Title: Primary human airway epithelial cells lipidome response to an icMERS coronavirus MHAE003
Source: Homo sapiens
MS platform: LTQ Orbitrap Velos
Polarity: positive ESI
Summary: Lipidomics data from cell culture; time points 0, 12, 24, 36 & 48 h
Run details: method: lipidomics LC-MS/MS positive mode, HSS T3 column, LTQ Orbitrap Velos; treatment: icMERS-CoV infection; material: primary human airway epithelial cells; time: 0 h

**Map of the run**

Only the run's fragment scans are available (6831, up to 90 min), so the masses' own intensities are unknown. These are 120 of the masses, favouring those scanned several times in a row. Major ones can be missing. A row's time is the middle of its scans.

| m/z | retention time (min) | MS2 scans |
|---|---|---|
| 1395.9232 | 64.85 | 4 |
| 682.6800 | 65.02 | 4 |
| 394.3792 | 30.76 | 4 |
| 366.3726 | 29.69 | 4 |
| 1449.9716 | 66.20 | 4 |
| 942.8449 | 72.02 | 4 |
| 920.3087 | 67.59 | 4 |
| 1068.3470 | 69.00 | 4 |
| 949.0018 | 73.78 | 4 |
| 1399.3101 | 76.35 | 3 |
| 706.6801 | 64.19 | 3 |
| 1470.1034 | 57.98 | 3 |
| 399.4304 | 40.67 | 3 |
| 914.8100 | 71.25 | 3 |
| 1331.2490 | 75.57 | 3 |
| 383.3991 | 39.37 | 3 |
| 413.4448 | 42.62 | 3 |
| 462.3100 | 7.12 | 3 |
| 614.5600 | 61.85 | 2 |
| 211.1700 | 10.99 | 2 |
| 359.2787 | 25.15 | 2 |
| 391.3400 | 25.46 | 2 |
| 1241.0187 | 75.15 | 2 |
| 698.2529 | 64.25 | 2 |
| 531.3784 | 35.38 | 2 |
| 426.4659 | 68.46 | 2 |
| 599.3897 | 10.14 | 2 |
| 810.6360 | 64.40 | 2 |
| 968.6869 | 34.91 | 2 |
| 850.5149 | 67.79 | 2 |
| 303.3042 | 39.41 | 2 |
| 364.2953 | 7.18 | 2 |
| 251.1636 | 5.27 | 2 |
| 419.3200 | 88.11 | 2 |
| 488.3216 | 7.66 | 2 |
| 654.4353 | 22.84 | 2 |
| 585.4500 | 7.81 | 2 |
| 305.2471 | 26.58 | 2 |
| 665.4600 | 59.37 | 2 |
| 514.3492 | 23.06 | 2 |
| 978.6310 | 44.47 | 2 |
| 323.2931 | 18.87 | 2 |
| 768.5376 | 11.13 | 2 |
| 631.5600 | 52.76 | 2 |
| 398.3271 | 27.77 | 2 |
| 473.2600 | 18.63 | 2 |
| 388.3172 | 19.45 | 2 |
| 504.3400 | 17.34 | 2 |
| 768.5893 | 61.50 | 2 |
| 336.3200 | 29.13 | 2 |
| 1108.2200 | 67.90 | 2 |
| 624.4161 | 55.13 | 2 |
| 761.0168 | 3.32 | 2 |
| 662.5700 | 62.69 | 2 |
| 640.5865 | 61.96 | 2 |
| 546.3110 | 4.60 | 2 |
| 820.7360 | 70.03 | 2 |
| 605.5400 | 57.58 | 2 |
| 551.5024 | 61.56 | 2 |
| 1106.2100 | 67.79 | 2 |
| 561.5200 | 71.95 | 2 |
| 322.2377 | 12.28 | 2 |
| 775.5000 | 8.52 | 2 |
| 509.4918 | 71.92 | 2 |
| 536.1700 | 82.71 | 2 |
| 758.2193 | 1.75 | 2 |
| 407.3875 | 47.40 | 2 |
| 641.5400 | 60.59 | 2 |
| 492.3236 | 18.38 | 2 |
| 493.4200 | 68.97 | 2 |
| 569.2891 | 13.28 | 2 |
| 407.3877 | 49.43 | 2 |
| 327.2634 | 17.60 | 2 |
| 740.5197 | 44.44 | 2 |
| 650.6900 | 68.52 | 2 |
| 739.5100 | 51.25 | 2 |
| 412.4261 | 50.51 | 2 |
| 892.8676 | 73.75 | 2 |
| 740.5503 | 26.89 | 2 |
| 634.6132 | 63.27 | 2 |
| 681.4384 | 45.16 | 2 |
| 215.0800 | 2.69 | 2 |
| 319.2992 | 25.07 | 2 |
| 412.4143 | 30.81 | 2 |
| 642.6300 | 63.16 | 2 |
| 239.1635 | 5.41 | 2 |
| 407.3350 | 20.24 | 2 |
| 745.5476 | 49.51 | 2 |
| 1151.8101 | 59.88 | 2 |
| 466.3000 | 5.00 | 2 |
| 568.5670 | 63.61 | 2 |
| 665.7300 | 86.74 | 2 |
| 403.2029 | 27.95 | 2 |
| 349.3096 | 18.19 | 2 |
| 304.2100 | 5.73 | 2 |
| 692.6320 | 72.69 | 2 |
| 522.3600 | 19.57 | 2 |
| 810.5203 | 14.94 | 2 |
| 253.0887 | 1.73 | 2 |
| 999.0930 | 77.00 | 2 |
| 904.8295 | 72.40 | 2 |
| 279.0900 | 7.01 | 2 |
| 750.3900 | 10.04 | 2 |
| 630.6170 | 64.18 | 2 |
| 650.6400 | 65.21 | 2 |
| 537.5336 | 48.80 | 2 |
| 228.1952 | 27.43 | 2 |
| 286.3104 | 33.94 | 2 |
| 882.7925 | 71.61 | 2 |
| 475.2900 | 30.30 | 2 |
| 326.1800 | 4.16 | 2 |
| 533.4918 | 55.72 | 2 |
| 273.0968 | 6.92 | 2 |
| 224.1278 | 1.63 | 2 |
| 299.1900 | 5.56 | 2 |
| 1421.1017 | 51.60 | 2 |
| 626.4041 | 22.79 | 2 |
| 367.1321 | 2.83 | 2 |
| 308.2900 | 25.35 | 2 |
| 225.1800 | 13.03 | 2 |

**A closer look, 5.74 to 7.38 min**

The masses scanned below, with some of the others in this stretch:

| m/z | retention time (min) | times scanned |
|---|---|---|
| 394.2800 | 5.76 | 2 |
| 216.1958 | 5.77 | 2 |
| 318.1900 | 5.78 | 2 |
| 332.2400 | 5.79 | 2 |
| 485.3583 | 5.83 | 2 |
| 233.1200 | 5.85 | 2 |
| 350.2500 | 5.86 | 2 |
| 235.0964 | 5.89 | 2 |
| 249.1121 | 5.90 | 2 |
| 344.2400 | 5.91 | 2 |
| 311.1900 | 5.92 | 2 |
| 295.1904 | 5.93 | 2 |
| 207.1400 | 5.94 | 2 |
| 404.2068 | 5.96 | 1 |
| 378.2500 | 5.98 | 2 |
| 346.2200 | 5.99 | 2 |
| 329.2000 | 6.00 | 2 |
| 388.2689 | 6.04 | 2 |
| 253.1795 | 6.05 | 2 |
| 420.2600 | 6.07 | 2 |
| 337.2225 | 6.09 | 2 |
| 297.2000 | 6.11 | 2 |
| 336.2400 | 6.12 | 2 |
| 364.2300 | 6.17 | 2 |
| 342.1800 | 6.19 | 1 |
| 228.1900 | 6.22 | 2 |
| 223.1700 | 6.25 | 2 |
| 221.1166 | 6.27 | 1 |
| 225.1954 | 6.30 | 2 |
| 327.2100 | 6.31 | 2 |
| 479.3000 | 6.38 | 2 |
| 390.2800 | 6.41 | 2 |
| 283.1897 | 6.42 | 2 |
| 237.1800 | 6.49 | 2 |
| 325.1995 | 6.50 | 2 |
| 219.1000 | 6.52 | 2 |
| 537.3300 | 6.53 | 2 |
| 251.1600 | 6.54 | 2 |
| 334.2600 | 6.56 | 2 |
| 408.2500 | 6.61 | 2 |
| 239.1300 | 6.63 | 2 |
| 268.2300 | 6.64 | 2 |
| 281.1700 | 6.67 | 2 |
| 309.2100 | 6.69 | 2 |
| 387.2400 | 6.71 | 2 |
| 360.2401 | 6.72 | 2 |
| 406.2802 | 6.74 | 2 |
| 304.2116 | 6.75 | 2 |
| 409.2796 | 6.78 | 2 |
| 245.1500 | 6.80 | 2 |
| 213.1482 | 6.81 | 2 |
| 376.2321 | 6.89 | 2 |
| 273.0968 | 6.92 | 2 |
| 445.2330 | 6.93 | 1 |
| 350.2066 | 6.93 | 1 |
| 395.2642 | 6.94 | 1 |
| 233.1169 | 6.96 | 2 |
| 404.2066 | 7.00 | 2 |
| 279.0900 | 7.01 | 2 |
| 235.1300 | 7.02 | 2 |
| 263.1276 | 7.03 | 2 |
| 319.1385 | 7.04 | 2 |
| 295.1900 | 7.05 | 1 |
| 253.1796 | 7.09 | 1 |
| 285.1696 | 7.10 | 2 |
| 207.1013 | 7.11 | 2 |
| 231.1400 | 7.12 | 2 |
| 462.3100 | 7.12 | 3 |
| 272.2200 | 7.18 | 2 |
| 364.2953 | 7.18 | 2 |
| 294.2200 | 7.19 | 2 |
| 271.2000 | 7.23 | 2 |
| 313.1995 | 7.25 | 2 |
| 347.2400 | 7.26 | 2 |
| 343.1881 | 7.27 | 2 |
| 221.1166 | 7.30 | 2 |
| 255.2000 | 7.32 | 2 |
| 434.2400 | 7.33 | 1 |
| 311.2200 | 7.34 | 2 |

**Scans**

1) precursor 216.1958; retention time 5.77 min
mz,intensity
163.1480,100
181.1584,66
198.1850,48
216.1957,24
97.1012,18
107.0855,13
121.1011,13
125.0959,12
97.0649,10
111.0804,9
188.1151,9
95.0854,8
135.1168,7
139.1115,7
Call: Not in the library, but it fragments like 3-hydroxylauric acid (CCCCCCCCCC(O)CC(=O)O) offset by -0.9840 = +HN -O. Ion C12H26NO2+, neutral C12H25NO2. Reads as O replaced by NH (such as acid to amide). The formula is firmer than the structure.
Peaks:
- 95.0854: C7H11+
- 97.0649: C6H9O+
- 97.1012: C7H13+
- 107.0855: C8H11+
- 111.0804: C7H11O+
- 121.1011: C9H13+
- 135.1168: C10H15+
- 139.1115: C9H15O+
- 163.1480: C12H19+
- 181.1584: C12H21O+
- 198.1850: C12H24NO+
- 216.1957: C12H26NO2+ (precursor)

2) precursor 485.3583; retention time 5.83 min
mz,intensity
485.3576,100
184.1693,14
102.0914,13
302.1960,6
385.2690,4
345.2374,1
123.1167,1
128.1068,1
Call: C26H49N2O6+; most likely C26H48N2O6 as [M+H]+. No structure assigned. Class: Piperidines.
Candidates for C26H48N2O6 [M+H]+, with the chance of each:
- CC1(C)CC(OC(=O)CCC(=O)OC2CC(C)(C)N(CCO)C(C)(C)C2)CC(C)(C)N1CCO: 49%
- CCON1C(C)(C)CC(OC(=O)CCC(=O)OC2CC(C)(C)N(OCC)C(C)(C)C2)CC1(C)C: 5%
- other: 46%
Peaks:
- 102.0914: C5H12NO+
- 184.1693: C11H22NO+
- 302.1960: C15H28NO5+
- 345.2374: C17H33N2O5+
- 385.2690: C20H37N2O5+
- 485.3576: C26H49N2O6+ (precursor)

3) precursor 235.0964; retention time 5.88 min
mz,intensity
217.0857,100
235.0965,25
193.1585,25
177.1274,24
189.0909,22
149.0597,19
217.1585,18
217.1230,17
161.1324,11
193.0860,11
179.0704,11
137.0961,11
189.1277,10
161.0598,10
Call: C13H15O4+; most likely C13H14O4 as [M+H]+. No structure assigned.
Peaks:
- 137.0961: C9H13O+
- 149.0597: C9H9O2+
- 161.0598: C10H9O2+
- 179.0704: C10H11O3+
- 189.0909: C12H13O2+
- 193.0860: C11H13O3+
- 217.0857: C13H13O3+
- 235.0965: C13H15O4+ (precursor)

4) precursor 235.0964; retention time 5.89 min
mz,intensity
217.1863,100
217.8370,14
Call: Composition C13H15O4+; not identified further. A better scan would help confirm this. Some main peaks are unassigned, so the spectrum may be mixed.

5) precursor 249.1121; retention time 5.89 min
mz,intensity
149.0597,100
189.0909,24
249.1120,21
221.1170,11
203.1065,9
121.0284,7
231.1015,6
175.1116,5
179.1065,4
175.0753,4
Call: Composition C14H17O4+; not identified further.
Peaks:
- 121.0284: C7H5O2+
- 149.0597: C9H9O2+
- 175.1116: C12H15O+
- 189.0909: C12H13O2+
- 203.1065: C13H15O2+
- 221.1170: C13H17O3+
- 231.1015: C14H15O3+
- 249.1120: C14H17O4+ (precursor)

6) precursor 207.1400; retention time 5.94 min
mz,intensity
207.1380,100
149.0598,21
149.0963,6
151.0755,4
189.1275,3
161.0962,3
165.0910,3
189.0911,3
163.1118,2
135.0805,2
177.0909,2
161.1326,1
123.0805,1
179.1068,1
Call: Composition C13H19O2+; not identified further.
Peaks:
- 123.0805: C8H11O+
- 135.0805: C9H11O+
- 149.0598: C9H9O2+
- 149.0963: C10H13O+
- 151.0755: C9H11O2+
- 161.0962: C11H13O+
- 161.1326: C12H17+
- 163.1118: C11H15O+
- 165.0910: C10H13O2+
- 177.0909: C11H13O2+
- 179.1068: C11H15O2+
- 189.1275: C13H17O+
- 207.1380: C13H19O2+ (precursor)

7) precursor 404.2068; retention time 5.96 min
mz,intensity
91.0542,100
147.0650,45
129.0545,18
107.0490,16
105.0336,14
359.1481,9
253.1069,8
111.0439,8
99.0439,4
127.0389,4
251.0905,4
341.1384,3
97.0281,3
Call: Composition C22H30NO6+; not identified further.
Peaks:
- 91.0542: C7H7+
- 99.0439: C5H7O2+
- 105.0336: C7H5O+
- 107.0490: C7H7O+
- 111.0439: C6H7O2+
- 129.0545: C6H9O3+
- 147.0650: C6H11O4+
- 253.1069: C13H17O5+
- 359.1481: C20H23O6+

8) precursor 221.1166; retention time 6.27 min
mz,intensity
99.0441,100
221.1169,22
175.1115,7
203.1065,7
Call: Composition C13H17O3+; not identified further.
Peaks:
- 99.0441: C5H7O2+
- 175.1115: C12H15O+
- 203.1065: C13H15O2+
- 221.1169: C13H17O3+ (precursor)

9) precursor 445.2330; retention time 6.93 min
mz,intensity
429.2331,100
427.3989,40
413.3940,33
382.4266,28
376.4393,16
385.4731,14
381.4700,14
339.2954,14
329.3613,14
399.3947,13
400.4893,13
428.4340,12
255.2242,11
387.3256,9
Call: Best ion formula, uncertain: C24H33N2O6+. Another ion of the same compound would help confirm this. Some main peaks are unassigned, so the spectrum may be mixed.

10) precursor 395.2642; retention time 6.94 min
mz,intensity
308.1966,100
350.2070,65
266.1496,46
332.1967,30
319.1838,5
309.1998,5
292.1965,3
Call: Best ion formula, uncertain: C20H35N4O4+.
Peaks:
- 266.1496: C13H20N3O3+
- 308.1966: C16H26N3O3+
- 332.1967: C18H26N3O3+
- 350.2070: C18H28N3O4+

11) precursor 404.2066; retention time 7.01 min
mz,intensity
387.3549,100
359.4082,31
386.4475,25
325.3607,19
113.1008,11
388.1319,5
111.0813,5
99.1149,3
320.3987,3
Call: Best ion formula, uncertain: C22H30NO6+. A better scan would help confirm this. Some main peaks are unassigned, so the spectrum may be mixed.

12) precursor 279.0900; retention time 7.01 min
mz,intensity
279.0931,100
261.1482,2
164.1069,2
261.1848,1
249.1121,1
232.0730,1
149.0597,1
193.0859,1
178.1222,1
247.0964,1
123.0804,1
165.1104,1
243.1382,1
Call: Reads as calcium adduct ion (CaC10H22NO3Cl+).

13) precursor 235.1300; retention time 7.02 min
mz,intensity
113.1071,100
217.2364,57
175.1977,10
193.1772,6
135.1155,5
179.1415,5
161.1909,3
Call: Composition C12H20NaO3+; not identified further. Another ion of the same compound would help confirm this. Some main peaks are unassigned, so the spectrum may be mixed.

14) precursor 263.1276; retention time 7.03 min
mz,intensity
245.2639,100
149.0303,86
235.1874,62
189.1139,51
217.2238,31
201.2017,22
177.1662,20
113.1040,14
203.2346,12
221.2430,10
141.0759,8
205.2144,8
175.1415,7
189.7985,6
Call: Composition C15H19O4+; not identified further. A better scan would help confirm this. Some main peaks are unassigned, so the spectrum may be mixed.

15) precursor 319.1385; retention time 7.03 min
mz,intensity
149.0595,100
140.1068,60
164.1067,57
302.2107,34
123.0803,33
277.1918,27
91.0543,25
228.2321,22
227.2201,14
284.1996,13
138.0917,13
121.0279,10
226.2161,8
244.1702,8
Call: Best ion formula, uncertain: C14H23O8+. A better scan would help confirm this.

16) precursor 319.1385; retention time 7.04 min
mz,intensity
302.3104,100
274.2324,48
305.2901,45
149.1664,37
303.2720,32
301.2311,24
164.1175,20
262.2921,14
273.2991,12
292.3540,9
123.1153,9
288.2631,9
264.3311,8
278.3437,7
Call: Best ion formula, uncertain: C14H23O8+. A better scan would help confirm this. Some main peaks are unassigned, so the spectrum may be mixed.

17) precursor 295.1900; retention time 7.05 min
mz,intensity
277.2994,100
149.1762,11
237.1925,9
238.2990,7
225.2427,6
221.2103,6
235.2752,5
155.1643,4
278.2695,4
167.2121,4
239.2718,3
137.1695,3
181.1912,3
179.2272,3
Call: Composition C17H27O4+; not identified further. A better scan would help confirm this. Some main peaks are unassigned, so the spectrum may be mixed.

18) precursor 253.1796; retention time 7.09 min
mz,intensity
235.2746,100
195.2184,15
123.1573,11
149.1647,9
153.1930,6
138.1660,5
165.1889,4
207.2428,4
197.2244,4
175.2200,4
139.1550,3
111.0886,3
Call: Composition C15H25O3+; not identified further. A better scan would help confirm this. Some main peaks are unassigned, so the spectrum may be mixed.

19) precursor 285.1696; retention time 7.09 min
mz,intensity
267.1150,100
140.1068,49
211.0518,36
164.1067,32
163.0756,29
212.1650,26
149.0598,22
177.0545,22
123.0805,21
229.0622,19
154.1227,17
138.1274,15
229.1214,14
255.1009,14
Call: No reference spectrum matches. Formula: undetermined. By mass alone: 154.1227 C9H16NO+, 140.1068 C8H14NO+, 138.1274 C9H16N+, 123.0805 C8H11O+.

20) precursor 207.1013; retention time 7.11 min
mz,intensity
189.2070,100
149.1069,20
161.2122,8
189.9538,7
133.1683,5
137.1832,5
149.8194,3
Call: Composition C12H15O3+; not identified further. A better scan would help confirm this. Some main peaks are unassigned, so the spectrum may be mixed.

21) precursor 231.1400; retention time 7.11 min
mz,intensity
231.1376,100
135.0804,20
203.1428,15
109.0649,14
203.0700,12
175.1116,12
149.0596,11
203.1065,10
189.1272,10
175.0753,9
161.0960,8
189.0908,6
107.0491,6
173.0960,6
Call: C15H19O2+; most likely C15H18O2 as [M+H]+. No structure assigned.
Peaks:
- 107.0491: C7H7O+
- 109.0649: C7H9O+
- 135.0804: C9H11O+
- 149.0596: C9H9O2+
- 161.0960: C11H13O+
- 173.0960: C12H13O+
- 175.0753: C11H11O2+
- 175.1116: C12H15O+
- 189.0908: C12H13O2+
- 189.1272: C13H17O+
- 203.1065: C13H15O2+
- 203.1428: C14H19O+
- 231.1376: C15H19O2+ (precursor)

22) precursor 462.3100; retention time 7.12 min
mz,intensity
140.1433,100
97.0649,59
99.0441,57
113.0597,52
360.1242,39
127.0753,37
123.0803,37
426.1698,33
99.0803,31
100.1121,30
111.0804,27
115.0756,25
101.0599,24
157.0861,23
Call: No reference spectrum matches. Tentative formulas, best first: C29H40N3O2+ 0.24. By mass alone: 157.0861 C8H13O3+, 140.1433 C9H18N+, 127.0753 C7H11O2+, 123.0803 C8H11O+, 115.0756 C6H11O2+, 113.0597 C6H9O2+, 111.0804 C7H11O+, 101.0599 C5H9O2+, 100.1121 C6H14N+, 99.0803 C6H11O+, 99.0441 C5H7O2+, 97.0649 C6H9O+.

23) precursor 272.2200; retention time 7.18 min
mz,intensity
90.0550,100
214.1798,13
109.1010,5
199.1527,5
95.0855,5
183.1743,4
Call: [M+H]+ of C15H29NO3; probably 2-(dodecanoylamino)propanoic acid, CCCCCCCCCCCC(=O)NC(C)C(=O)O or a near isomer. Class: Carboxylic acids and derivatives.
Candidates for C15H29NO3 [M+H]+, with the chance of each:
- 2-(dodecanoylamino)propanoic acid, CCCCCCCCCCCC(=O)NC(C)C(=O)O: 30%
- N-Dodecanoyl-N-methylglycine, CCCCCCCCCCCC(=O)N(C)CC(=O)O: 17%
- other: 53%
Peaks:
- 90.0550: C3H8NO2+
- 95.0855: C7H11+
- 109.1010: C8H13+
- 183.1743: C12H23O+
- 214.1798: C12H24NO2+

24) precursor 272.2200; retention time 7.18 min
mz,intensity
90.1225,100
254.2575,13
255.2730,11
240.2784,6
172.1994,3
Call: Composition C15H30NO3+; not identified further. A better scan would help confirm this. Some main peaks are unassigned, so the spectrum may be mixed.

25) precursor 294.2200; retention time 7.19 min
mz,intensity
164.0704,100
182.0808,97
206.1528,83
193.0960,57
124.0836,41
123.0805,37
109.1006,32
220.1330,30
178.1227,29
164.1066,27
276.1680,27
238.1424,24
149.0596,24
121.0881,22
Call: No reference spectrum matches. Formula: undetermined. By mass alone: 109.1006 C8H13+.

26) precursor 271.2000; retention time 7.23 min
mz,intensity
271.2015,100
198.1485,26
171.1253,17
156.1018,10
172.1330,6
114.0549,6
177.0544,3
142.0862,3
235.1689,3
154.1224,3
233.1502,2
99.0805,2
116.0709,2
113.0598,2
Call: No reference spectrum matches. Tentative formulas, best first: C14H27N2O3+ 0.12. By mass alone: 156.1018 C8H14NO2+, 142.0862 C7H12NO2+, 114.0549 C5H8NO2+, 113.0598 C6H9O2+, 99.0805 C6H11O+.

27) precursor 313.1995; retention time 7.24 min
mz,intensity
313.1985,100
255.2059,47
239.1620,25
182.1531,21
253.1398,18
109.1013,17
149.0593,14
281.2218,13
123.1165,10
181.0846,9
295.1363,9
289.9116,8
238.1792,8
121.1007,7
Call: Best ion formula, uncertain: C17H29O5+. A better scan would help confirm this.

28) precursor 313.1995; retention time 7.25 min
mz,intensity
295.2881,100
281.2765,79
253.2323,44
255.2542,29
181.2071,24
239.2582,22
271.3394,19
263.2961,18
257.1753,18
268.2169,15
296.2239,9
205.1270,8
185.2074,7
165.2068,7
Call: Best ion formula, uncertain: C17H29O5+. A better scan would help confirm this. Some main peaks are unassigned, so the spectrum may be mixed.

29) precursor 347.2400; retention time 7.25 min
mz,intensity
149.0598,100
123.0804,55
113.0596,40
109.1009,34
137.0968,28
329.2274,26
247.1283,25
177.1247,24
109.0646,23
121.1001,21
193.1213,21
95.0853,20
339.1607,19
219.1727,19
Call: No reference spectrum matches. Formula: undetermined. By mass alone: 137.0968 C9H13O+, 123.0804 C8H11O+, 113.0596 C6H9O2+, 109.1009 C8H13+, 95.0853 C7H11+.

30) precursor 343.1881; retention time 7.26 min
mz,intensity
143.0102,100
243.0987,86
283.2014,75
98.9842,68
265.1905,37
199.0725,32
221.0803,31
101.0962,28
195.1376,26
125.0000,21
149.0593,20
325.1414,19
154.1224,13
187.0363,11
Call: C14H32O7P+; most likely C14H31O7P as [M+H]+. No structure assigned.
Candidates for C14H31O7P [M+H]+, with the chance of each:
- bis(2-butoxyethyl) 2-hydroxyethyl phosphate, CCCCOCCOP(=O)(OCCO)OCCOCCCC: 6%
- 1-butoxyethyl bis(1-ethoxyethyl) phosphate, CCCCOC(C)OP(=O)(OC(C)OCC)OC(C)OCC: 4%
- other: 90%
Peaks:
- 98.9842: H4O4P+
- 101.0962: C6H13O+
- 125.0000: C2H6O4P+
- 143.0102: C2H8O5P+
- 149.0593: C9H9O2+
- 187.0363: C4H12O6P+
- 195.1376: C12H19O2+
- 199.0725: C6H16O5P+
- 243.0987: C8H20O6P+

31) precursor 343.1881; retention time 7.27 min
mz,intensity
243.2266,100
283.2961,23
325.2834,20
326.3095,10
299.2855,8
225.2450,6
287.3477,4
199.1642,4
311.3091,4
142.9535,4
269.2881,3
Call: Best ion formula, uncertain: C14H32O7P+. A better scan would help confirm this. Some main peaks are unassigned, so the spectrum may be mixed.

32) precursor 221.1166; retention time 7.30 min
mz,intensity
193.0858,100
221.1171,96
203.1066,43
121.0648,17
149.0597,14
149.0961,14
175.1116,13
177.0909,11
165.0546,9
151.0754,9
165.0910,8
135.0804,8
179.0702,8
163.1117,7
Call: Composition C13H17O3+; not identified further.
Peaks:
- 121.0648: C8H9O+
- 135.0804: C9H11O+
- 149.0597: C9H9O2+
- 149.0961: C10H13O+
- 151.0754: C9H11O2+
- 163.1117: C11H15O+
- 165.0546: C9H9O3+
- 165.0910: C10H13O2+
- 175.1116: C12H15O+
- 177.0909: C11H13O2+
- 179.0702: C10H11O3+
- 193.0858: C11H13O3+
- 203.1066: C13H15O2+
- 221.1171: C13H17O3+ (precursor)

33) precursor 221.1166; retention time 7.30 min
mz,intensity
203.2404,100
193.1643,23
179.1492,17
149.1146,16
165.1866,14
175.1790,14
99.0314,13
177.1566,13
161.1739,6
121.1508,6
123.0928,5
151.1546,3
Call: Composition C13H17O3+; not identified further. A better scan would help confirm this. Some main peaks are unassigned, so the spectrum may be mixed.

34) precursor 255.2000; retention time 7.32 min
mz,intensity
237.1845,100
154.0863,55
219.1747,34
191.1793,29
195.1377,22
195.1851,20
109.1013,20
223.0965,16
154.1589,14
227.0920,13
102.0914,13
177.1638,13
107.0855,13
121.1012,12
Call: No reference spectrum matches. Formula: undetermined.

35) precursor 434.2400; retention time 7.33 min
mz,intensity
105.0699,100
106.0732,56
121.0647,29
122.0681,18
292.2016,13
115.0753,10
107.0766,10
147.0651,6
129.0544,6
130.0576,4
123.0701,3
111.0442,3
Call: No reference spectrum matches. Tentative formulas, best first: C19H37N3O6P+ 0.30. By mass alone: 121.0647 C8H9O+, 115.0753 C6H11O2+, 105.0699 C8H9+.

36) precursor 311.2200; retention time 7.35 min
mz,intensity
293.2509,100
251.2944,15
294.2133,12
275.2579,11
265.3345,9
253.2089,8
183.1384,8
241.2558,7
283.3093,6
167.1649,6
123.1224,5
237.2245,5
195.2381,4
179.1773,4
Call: Best ion formula, uncertain: C18H31O4+. A better scan would help confirm this. Some main peaks are unassigned, so the spectrum may be mixed.

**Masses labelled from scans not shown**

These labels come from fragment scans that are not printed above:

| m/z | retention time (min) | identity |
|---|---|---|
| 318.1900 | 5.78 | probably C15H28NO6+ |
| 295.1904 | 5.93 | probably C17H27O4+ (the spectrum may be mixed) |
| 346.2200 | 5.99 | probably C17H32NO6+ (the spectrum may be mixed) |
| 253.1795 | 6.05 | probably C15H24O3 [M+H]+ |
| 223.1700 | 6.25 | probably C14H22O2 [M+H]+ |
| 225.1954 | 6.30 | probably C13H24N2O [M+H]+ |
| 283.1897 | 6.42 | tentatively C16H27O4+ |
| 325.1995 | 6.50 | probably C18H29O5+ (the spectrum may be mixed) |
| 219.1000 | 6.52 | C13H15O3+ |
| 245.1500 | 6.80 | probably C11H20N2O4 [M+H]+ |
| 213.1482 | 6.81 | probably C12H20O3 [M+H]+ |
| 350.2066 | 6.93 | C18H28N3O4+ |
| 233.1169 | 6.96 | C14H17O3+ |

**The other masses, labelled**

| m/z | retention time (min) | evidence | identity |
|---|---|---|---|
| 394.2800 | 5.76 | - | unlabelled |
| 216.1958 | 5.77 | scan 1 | C12H26NO2+ |
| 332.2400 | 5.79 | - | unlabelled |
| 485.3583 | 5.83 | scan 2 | probably C26H48N2O6 [M+H]+ |
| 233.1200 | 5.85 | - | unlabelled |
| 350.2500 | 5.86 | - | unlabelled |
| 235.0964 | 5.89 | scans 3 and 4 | probably C13H14O4 [M+H]+ |
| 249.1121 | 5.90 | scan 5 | C14H17O4+ |
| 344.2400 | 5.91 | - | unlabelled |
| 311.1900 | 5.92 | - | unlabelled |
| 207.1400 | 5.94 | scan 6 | C13H19O2+ |
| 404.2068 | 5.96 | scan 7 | C22H30NO6+ |
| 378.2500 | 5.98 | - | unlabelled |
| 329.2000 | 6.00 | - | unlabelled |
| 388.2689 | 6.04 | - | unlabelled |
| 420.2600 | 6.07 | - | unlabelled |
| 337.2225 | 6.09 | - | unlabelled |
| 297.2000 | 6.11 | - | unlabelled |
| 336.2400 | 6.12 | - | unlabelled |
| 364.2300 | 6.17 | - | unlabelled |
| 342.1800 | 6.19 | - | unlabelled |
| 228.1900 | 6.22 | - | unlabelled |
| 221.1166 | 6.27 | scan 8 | C13H17O3+ |
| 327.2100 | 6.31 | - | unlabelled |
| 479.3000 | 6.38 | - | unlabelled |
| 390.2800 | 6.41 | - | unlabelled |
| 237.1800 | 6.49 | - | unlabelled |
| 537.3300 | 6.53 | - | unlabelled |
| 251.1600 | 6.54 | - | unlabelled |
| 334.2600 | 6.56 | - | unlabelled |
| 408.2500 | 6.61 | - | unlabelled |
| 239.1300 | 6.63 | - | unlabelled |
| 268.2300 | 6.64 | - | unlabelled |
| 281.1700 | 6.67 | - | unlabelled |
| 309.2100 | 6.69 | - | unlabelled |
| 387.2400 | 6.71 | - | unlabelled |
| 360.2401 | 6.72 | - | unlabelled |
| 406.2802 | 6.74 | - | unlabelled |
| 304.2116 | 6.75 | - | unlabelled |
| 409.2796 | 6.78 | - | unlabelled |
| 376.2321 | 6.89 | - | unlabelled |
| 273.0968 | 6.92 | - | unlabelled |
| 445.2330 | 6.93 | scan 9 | tentatively C24H33N2O6+ (the spectrum may be mixed) |
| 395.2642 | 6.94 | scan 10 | tentatively C20H35N4O4+ |
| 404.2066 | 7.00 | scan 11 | tentatively C22H30NO6+ (the spectrum may be mixed) |
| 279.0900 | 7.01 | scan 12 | probably a calcium adduct ion |
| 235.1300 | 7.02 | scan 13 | probably C12H20NaO3+ (the spectrum may be mixed) |
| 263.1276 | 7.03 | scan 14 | probably C15H19O4+ (the spectrum may be mixed) |
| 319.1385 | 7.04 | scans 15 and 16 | tentatively C14H23O8+ |
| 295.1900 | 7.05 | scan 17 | probably C17H27O4+ (the spectrum may be mixed) |
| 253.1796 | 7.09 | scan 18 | probably C15H25O3+ (the spectrum may be mixed) |
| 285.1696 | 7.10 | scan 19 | unlabelled |
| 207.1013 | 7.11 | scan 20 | probably C12H15O3+ (the spectrum may be mixed) |
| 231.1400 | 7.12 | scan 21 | probably C15H18O2 [M+H]+ |
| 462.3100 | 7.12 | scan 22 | unlabelled |
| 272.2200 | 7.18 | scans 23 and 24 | likely 2-(dodecanoylamino)propanoic acid or an isomer, C15H29NO3 [M+H]+ |
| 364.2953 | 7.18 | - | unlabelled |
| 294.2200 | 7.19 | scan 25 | unlabelled |
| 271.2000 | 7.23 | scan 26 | unlabelled |
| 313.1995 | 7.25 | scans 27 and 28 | tentatively C17H29O5+ |
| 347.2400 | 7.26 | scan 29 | unlabelled |
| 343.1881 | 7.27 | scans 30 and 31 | probably C14H31O7P [M+H]+ |
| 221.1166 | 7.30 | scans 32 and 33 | C13H17O3+ |
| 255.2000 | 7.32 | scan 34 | unlabelled |
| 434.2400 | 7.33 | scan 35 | unlabelled |
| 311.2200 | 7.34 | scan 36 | tentatively C18H31O4+ (the spectrum may be mixed) |